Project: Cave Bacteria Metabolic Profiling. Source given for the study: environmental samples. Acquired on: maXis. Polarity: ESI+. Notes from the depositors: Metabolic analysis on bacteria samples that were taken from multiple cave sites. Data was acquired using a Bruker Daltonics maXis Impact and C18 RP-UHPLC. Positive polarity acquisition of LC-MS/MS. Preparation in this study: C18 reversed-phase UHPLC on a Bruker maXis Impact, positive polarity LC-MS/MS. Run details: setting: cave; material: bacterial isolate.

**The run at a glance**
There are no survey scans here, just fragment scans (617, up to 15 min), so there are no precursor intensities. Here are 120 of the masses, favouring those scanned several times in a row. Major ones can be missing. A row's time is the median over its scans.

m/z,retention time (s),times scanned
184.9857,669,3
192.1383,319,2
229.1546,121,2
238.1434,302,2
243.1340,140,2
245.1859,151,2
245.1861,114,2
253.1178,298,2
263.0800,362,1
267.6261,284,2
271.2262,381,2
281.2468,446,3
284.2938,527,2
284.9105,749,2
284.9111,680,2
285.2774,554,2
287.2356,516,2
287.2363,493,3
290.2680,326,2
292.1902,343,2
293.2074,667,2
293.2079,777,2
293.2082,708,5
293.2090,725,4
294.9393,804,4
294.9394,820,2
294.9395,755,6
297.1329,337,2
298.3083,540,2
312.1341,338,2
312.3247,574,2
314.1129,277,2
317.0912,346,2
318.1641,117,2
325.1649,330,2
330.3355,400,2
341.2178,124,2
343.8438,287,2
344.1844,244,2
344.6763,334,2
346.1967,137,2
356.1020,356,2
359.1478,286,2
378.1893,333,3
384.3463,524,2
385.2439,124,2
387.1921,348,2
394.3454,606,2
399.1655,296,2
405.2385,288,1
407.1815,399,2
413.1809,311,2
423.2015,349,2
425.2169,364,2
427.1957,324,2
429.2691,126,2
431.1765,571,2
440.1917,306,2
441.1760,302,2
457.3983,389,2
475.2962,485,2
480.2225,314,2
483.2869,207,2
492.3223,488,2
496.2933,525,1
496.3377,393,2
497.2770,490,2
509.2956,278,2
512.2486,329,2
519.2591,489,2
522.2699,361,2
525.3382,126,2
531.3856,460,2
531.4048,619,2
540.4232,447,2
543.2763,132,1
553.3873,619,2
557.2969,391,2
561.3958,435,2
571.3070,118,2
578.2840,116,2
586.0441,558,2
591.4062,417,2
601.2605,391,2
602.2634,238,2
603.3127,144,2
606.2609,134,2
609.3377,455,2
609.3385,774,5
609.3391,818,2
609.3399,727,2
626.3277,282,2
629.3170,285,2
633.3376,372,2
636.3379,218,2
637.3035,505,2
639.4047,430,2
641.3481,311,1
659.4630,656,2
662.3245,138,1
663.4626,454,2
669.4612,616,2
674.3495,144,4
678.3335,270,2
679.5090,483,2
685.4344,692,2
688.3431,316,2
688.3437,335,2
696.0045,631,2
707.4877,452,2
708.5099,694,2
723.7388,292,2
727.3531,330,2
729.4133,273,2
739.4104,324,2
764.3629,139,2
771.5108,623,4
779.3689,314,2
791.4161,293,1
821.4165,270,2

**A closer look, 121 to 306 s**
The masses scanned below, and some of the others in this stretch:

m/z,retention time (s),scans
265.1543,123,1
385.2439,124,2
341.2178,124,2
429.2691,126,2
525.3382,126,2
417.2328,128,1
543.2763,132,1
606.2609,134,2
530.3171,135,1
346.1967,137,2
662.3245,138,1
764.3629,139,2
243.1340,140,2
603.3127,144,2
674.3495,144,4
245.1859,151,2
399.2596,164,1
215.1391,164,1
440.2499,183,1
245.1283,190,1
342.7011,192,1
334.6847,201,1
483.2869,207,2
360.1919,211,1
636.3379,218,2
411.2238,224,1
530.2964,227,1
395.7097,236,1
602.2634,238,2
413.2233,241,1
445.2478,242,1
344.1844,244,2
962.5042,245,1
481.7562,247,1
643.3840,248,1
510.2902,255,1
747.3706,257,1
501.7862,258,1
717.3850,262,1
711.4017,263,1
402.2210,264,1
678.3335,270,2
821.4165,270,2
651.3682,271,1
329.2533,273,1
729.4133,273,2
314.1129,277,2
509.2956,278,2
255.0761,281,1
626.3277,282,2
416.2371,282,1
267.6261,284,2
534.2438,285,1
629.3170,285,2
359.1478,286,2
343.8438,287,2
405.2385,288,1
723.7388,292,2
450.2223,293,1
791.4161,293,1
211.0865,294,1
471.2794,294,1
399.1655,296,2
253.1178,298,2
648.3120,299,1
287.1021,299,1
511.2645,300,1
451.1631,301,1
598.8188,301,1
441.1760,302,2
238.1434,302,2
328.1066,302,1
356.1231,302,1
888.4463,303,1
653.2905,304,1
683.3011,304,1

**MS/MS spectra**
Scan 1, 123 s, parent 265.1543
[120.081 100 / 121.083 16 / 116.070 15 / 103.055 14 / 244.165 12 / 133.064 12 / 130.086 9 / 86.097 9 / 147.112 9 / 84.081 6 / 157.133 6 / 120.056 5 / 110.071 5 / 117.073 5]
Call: C14H21N2O3+; most likely C14H20N2O3 as [M+H]+. No structure assigned. Estimated probability 0.92.
Assigned peaks: 84.081 = C5H10N+; 86.097 = C5H12N+; 103.055 = C8H7+; 116.070 = C5H10NO2+; 120.081 = C8H10N+; 130.086 = C6H12NO2+; 133.064 = C9H9O+; 147.112 = C6H15N2O2+; 157.133 = C8H17N2O+

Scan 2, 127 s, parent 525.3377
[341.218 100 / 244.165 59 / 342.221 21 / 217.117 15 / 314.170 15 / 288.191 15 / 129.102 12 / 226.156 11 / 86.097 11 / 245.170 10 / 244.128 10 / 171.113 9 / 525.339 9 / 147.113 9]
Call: C25H45N6O6+; most likely C25H44N6O6 as [M+H]+. No structure assigned. Estimated probability 0.93.
Assigned peaks: 86.097 = C5H12N+; 129.102 = C6H13N2O+; 147.113 = C6H15N2O2+; 171.113 = C8H15N2O2+; 226.156 = C11H20N3O2+; 244.165 = C11H22N3O3+; 288.191 = C13H26N3O4+; 314.170 = C14H24N3O5+; 525.339 = C25H45N6O6+ precursor
Possible structures for C25H44N6O6 [M+H]+ (probability): 7% CCC(C)C(NC(=O)C(C)N)C(=O)N1CCCC1C(=O)N1CCCC1C(=O)NC(CCCCN)C(=O)O (in silico); 5% CC(C)CC(NC(=O)C(C)N)C(=O)N1CCCC1C(=O)N1CCCC1C(=O)NC(CCCCN)C(=O)O (in silico); 88% not listed

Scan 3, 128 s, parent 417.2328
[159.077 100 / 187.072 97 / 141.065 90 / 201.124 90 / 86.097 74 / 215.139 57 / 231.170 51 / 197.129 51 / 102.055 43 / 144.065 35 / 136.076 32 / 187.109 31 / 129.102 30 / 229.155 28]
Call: C18H33N4O7+; most likely C18H32N4O7 as [M+H]+. No structure assigned. Estimated probability 0.95.
Assigned peaks: 86.097 = C5H12N+; 102.055 = C4H8NO2+; 129.102 = C6H13N2O+; 136.076 = C8H10NO+; 141.065 = C6H9N2O2+; 144.065 = C6H10NO3+; 159.077 = C6H11N2O3+; 187.072 = C7H11N2O4+; 187.109 = C8H15N2O3+; 197.129 = C10H17N2O2+; 201.124 = C9H17N2O3+; 215.139 = C10H19N2O3+; 229.155 = C11H21N2O3+; 231.170 = C11H23N2O3+

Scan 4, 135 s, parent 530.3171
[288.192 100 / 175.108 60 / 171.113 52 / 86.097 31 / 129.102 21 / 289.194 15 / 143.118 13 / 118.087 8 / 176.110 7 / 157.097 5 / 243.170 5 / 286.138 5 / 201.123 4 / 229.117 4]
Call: C24H44N5O8+; most likely C24H43N5O8 as [M+H]+. No structure assigned. Estimated probability 0.97.
Assigned peaks: 86.097 = C5H12N+; 118.087 = C5H12NO2+; 129.102 = C6H13N2O+; 143.118 = C7H15N2O+; 157.097 = C7H13N2O2+; 171.113 = C8H15N2O2+; 175.108 = C7H15N2O3+; 201.123 = C9H17N2O3+; 243.170 = C12H23N2O3+; 288.192 = C13H26N3O4+

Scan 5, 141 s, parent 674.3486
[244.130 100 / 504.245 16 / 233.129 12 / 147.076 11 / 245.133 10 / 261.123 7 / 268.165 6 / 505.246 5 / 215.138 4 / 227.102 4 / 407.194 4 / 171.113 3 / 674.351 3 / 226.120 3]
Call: C32H48N7O9+; most likely C32H47N7O9 as [M+H]+. No structure assigned. Estimated probability 0.97.
Assigned peaks: 147.076 = C5H11N2O3+; 215.138 = C10H19N2O3+; 233.129 = C13H17N2O2+; 261.123 = C14H17N2O3+; 268.165 = C13H22N3O3+
Possible structures for C32H47N7O9 [M+H]+ (probability): 51% CC(N)C(=O)NC(C(=O)N1CCCC1C(=O)NC(Cc1ccc(O)cc1)C(=O)N1CCCC1C(=O)NC(CCC(N)=O)C(=O)O)C(C)C; 49% not listed

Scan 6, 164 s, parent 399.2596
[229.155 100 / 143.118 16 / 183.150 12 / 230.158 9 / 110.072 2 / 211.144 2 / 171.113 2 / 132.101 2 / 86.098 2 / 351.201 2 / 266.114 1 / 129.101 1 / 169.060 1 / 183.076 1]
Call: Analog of diprotin A (CCC(C)C(N)C(=O)N1CCCC1C(=O)NC(C(=O)O)C(C)CC); mass difference +57.0215, +C2H3NO. (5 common, 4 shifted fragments) Ion C19H35N4O5+, neutral C19H34N4O5. The formula is firmer than the structure.
Assigned peaks: 86.098 = C5H12N+; 129.101 = C6H13N2O+; 143.118 = C7H15N2O+; 183.076 = C8H11N2O3+; 183.150 = C10H19N2O+; 211.144 = C11H19N2O2+; 229.155 = C11H21N2O3+

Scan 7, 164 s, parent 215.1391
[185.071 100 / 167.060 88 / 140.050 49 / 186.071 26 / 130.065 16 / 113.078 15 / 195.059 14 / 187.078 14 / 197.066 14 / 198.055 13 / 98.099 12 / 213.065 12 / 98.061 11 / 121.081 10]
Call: Ion formula probably C10H19N2O3+. This spectrum alone may not be enough to confirm it. Much of the strong signal is not assigned to this ion.

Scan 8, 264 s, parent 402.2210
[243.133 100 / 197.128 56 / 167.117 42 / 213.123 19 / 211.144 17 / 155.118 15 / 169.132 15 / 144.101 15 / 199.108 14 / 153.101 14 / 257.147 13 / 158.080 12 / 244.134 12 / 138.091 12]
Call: C18H32N3O7+; most likely C18H31N3O7 as [M+H]+. No structure assigned. Estimated probability 0.92.
Assigned peaks: 138.091 = C8H12NO+; 144.101 = C7H14NO2+; 153.101 = C8H13N2O+; 155.118 = C8H15N2O+; 158.080 = C7H12NO3+; 167.117 = C9H15N2O+; 169.132 = C9H17N2O+; 197.128 = C10H17N2O2+; 199.108 = C9H15N2O3+; 211.144 = C11H19N2O2+; 213.123 = C10H17N2O3+; 243.133 = C11H19N2O4+; 257.147 = C12H21N2O4+

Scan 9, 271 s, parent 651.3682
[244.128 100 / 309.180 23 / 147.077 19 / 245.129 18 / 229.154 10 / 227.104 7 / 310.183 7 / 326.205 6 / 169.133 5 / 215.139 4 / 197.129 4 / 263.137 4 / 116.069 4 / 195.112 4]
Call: The ion is C31H51N6O9+. Estimated probability 0.95.
Assigned peaks: 147.077 = C5H11N2O3+; 169.133 = C9H17N2O+; 197.129 = C10H17N2O2+; 215.139 = C10H19N2O3+; 229.154 = C11H21N2O3+

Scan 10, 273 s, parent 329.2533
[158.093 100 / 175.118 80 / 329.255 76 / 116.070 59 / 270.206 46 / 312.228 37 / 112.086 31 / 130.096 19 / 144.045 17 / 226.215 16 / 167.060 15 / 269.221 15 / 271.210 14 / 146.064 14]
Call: [M+H]+ of C16H32N4O3. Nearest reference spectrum C10:0 N-Acyl Arginine, CCCCCCCCCC(=O)NC(CCCN=C(N)N)C(=O)O; the fit is partial, so an isomer is as likely.
Assigned peaks: 112.086 = C5H10N3+; 116.070 = C5H10NO2+; 130.096 = C5H12N3O+; 158.093 = C6H12N3O2+; 175.118 = C6H15N4O2+; 226.215 = C14H28NO+; 269.221 = C15H29N2O2+ (CH4N2O lost); 270.206 = C15H28NO3+ (CH5N3 lost); 312.228 = C16H30N3O3+ (NH3 lost); 329.255 = C16H33N4O3+ precursor

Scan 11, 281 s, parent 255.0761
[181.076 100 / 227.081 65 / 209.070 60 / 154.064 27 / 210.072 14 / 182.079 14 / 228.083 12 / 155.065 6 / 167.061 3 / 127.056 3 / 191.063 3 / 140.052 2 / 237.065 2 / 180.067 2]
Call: C14H11N2O3+; most likely C14H10N2O3 as [M+H]+. No structure assigned. Estimated probability 0.98.
Assigned peaks: 154.064 = C11H8N+; 181.076 = C12H9N2+ (C2H2O3 lost); 209.070 = C13H9N2O+ (CH2O2 lost); 227.081 = C13H11N2O2+ (CO lost)
Possible structures for C14H10N2O3 [M+H]+ (probability): 15% 9H-Pyrido(3,4-b)indole-3-carboxylic acid, 1-acetyl-, CC(=O)c1nc(C(=O)O)cc2c1[nH]c1ccccc12; 10% O=C(O)c1cc2c([nH]c3ccccc32)c(C=CO)n1 (in silico); 75% not listed

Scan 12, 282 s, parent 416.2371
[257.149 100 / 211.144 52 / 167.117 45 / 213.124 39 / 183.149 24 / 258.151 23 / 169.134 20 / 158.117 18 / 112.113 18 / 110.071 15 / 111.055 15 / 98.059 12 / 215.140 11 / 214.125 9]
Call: Small ions: 112.113 C7H14N+. No confident formula. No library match.

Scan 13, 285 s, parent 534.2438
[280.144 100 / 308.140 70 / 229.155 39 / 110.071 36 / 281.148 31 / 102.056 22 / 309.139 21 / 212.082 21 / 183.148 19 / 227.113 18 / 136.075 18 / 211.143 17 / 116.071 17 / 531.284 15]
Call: Small ions: 116.071 C5H10NO2+, 102.056 C4H8NO2+. No confident formula. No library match.

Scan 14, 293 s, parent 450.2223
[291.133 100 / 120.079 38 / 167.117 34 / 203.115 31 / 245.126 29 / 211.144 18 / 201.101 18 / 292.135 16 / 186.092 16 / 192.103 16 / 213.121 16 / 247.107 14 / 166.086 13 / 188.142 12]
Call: Ranked ion formulas (unconfirmed): C22H32N3O7+, score 0.10. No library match.

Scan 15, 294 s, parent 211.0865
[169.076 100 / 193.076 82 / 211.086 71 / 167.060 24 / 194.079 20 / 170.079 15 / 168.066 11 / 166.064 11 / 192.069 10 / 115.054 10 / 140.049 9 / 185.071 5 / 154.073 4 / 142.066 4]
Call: C13H10N2O, [M+H]+: 1-acetyl beta carboline or an isomer (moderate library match). CC(=O)c1nccc2c1[nH]c1ccccc12.
Assigned peaks: 166.064 = C12H8N+ (CH3NO lost); 167.060 = C11H7N2+ (C2H4O lost); 169.076 = C11H9N2+ (C2H2O lost); 185.071 = C11H9N2O+ (C2H2 lost); 193.076 = C13H9N2+ (H2O lost); 211.086 = C13H11N2O+ precursor

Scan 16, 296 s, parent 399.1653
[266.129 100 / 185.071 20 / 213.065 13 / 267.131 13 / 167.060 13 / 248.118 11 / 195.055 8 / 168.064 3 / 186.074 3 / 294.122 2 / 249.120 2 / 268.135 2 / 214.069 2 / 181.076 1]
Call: C20H23N4O5+; most likely C20H22N4O5 as [M+H]+. No structure assigned. Estimated probability 0.99.
Assigned peaks: 167.060 = C11H7N2+; 185.071 = C11H9N2O+; 195.055 = C12H7N2O+; 213.065 = C12H9N2O2+; 248.118 = C16H14N3+; 266.129 = C16H16N3O+
Possible structures for C20H22N4O5 [M+H]+ (probability): 20% CC(C)C(NC(=O)c1cc2c(cn1)[nH]c1ccccc12)C(=O)NC(CO)C(=O)O (in silico); 80% not listed

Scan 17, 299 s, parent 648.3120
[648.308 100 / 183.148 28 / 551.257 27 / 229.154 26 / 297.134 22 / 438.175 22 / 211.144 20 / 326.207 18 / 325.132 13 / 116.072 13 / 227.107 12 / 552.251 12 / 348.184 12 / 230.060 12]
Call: C31H43N7NaO7+; most likely C31H43N7O7 as [M+Na]+. No structure assigned. This ion alone may not settle the call. Estimated probability 0.72.
Assigned peaks: 116.072 = C5H10NO2+; 648.308 = C31H43N7NaO7+ precursor

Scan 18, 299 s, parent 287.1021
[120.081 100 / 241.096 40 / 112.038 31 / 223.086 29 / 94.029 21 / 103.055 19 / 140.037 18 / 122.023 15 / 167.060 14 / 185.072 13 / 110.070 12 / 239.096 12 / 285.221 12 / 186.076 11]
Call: C15H15N2O4+; most likely C15H14N2O4 as [M+H]+. No structure assigned. Estimated probability 0.82.
Assigned peaks: 94.029 = C5H4NO+; 103.055 = C8H7+; 112.038 = C5H6NO2+; 120.081 = C8H10N+; 122.023 = C6H4NO2+; 167.060 = C11H7N2+; 185.072 = C11H9N2O+; 223.086 = C14H11N2O+ (CH2O2 + H2O lost); 241.096 = C14H13N2O2+ (CH2O2 lost)

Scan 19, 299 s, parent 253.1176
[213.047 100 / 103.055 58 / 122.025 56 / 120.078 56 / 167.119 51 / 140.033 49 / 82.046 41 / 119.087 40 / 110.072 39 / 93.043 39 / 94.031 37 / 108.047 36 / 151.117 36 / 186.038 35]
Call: Ion formula probably C12H17N2O4+. This scan alone may not settle the call. Much of the strong signal is not assigned to this ion.

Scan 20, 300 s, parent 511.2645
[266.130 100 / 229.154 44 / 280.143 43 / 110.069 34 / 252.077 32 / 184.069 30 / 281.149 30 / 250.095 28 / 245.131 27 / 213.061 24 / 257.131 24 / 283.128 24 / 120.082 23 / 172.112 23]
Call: No confident formula. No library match.

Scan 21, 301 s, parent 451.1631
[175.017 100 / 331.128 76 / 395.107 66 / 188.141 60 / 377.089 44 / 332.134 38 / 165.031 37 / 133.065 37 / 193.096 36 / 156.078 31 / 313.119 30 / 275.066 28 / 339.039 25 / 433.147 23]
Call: No confident formula. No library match.

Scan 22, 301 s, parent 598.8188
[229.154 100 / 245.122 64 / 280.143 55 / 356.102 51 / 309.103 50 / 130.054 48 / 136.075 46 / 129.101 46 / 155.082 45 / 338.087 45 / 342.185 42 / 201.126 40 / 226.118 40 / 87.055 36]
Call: Small ions: 87.055 C3H7N2O+. No confident formula. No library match.

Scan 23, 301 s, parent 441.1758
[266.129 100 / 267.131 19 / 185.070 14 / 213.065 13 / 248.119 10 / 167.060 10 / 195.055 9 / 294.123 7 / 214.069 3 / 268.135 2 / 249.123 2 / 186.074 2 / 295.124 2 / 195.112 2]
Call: C22H25N4O6+; most likely C22H24N4O6 as [M+H]+. No structure assigned. Estimated probability 0.98.
Assigned peaks: 167.060 = C11H7N2+; 185.070 = C11H9N2O+; 195.055 = C12H7N2O+; 213.065 = C12H9N2O2+; 248.119 = C16H14N3+; 266.129 = C16H16N3O+; 294.123 = C17H16N3O2+
Possible structures for C22H24N4O6 [M+H]+ (probability): 22% CC(C)C(NC(=O)c1cc2c(cn1)[nH]c1ccccc12)C(=O)NC(CCC(=O)O)C(=O)O (in silico); 78% not listed

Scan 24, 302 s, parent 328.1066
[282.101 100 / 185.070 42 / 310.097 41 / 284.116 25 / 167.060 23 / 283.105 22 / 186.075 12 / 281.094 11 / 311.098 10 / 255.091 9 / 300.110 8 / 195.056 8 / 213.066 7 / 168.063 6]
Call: C20H14N3O2+; most likely C20H13N3O2 as [M+H]+. No structure assigned. Estimated probability 0.83.
Assigned peaks: 167.060 = C11H7N2+; 185.070 = C11H9N2O+; 195.056 = C12H7N2O+; 213.066 = C12H9N2O2+; 255.091 = C18H11N2+ (C2H3NO2 lost); 282.101 = C19H12N3+ (CH2O2 lost); 284.116 = C19H14N3+ (CO2 lost); 300.110 = C19H14N3O+ (CO lost); 310.097 = C20H12N3O+ (H2O lost)
Possible structures for C20H13N3O2 [M+H]+ (probability): 45% 1-(1H-indol-3-yl)-9H-pyrido[3,4-b]indole-3-carboxylic acid, O=C(O)c1cc2c([nH]c3ccccc32)c(-c2c[nH]c3ccccc23)n1; 3% Bisindolylmaleimide, O=C1N=C(O)C(c2c[nH]c3ccccc23)=C1c1c[nH]c2ccccc12; 52% not listed

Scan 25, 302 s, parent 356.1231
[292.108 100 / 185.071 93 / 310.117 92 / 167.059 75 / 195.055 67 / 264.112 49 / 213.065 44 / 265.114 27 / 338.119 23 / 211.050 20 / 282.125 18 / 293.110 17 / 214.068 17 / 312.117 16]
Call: C18H18N3O5+; most likely C18H17N3O5 as [M+H]+. No structure assigned. Estimated probability 0.91.
Assigned peaks: 167.059 = C11H7N2+; 185.071 = C11H9N2O+; 195.055 = C12H7N2O+; 211.050 = C12H7N2O2+; 213.065 = C12H9N2O2+; 264.112 = C16H14N3O+ (C2H4O4 lost); 282.125 = C16H16N3O2+ (C2H2O3 lost); 292.108 = C17H14N3O2+ (CH2O2 + H2O lost); 310.117 = C17H16N3O3+ (CH2O2 lost)
Possible structures for C18H17N3O5 [M+H]+ (probability): 21% CC(C)C(NC(=O)c1nc(C(=O)O)cc2c1[nH]c1ccccc12)C(=O)O (in silico); 79% not listed

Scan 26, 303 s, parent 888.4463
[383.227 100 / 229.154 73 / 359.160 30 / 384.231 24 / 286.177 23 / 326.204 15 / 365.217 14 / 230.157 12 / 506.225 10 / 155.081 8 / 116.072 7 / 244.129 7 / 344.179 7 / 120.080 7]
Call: Small ions: 116.072 C5H10NO2+. No confident formula. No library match.

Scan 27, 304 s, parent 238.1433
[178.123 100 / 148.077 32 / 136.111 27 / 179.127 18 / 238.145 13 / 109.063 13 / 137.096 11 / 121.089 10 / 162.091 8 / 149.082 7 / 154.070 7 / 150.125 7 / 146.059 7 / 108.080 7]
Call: C13H20NO3+; most likely C13H19NO3 as [M+H]+. No structure assigned. This scan alone may not settle the call. Estimated probability 0.83.
Assigned peaks: 108.080 = C7H10N+; 109.063 = C7H9O+; 136.111 = C9H14N+; 137.096 = C9H13O+; 148.077 = C9H10NO+ (C4H10O2 lost); 162.091 = C10H12NO+ (C3H8O2 lost); 178.123 = C11H16NO+ (C2H4O2 lost); 238.145 = C13H20NO3+ precursor

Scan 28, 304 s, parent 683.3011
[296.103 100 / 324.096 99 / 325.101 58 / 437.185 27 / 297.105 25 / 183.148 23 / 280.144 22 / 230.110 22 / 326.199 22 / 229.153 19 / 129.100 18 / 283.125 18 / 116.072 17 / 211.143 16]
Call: Small ions: 116.072 C5H10NO2+. No confident formula. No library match.

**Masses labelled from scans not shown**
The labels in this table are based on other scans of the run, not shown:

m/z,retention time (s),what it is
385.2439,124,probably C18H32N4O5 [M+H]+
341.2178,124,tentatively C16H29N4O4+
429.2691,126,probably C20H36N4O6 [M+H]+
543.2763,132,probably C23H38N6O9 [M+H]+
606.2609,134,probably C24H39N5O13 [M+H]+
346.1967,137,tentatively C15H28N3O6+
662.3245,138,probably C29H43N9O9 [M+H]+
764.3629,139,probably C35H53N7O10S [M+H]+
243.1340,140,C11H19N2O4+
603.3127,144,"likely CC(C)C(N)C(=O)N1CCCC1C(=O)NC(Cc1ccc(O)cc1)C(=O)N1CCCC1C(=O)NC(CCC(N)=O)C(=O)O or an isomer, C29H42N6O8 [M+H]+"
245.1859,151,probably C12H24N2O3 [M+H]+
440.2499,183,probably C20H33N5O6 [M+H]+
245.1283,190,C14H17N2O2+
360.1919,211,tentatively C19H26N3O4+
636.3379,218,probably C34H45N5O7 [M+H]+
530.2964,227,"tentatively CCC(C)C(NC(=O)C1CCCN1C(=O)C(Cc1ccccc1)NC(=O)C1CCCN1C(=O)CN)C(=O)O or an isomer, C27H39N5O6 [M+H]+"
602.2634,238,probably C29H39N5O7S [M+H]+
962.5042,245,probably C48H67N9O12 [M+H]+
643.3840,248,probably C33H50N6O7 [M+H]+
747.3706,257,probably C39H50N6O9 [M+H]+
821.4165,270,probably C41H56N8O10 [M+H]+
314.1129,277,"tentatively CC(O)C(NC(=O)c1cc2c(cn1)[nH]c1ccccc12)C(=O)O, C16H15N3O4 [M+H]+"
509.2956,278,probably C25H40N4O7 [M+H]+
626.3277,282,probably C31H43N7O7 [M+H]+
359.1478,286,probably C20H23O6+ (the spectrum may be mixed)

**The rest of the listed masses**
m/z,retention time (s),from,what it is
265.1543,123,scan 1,probably C14H20N2O3 [M+H]+
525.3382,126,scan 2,probably C25H44N6O6 [M+H]+
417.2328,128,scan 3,probably C18H32N4O7 [M+H]+
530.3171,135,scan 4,probably C24H43N5O8 [M+H]+
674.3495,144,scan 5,probably C32H47N7O9 [M+H]+
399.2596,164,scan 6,C19H35N4O5+
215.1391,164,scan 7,tentatively C10H19N2O3+ (the spectrum may be mixed)
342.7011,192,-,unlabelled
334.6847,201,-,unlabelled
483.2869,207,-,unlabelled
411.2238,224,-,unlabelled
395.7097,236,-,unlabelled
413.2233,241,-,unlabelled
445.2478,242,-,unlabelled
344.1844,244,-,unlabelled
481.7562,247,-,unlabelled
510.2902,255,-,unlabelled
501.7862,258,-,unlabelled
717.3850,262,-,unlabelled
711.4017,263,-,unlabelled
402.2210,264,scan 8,probably C18H31N3O7 [M+H]+
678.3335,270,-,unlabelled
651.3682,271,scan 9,C31H51N6O9+
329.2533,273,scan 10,"tentatively C10:0 N-Acyl Arginine or an isomer, C16H32N4O3 [M+H]+"
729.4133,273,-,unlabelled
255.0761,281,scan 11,probably C14H10N2O3 [M+H]+
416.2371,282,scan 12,unlabelled
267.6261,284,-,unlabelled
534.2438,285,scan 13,unlabelled
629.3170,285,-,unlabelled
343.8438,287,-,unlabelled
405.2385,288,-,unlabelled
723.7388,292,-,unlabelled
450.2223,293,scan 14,unlabelled
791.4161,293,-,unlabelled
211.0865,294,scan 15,"tentatively 1-acetyl beta carboline or an isomer, C13H10N2O [M+H]+"
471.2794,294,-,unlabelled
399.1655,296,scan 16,probably C20H22N4O5 [M+H]+
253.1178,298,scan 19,tentatively C12H17N2O4+ (the spectrum may be mixed)
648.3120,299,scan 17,probably C31H43N7O7 [M+Na]+
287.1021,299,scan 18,probably C15H14N2O4 [M+H]+
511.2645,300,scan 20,unlabelled
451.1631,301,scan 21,unlabelled
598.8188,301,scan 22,unlabelled
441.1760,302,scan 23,probably C22H24N4O6 [M+H]+
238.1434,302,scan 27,probably C13H19NO3 [M+H]+
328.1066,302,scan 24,probably C20H13N3O2 [M+H]+
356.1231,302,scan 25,probably C18H17N3O5 [M+H]+
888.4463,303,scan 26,unlabelled
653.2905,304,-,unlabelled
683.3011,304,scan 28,unlabelled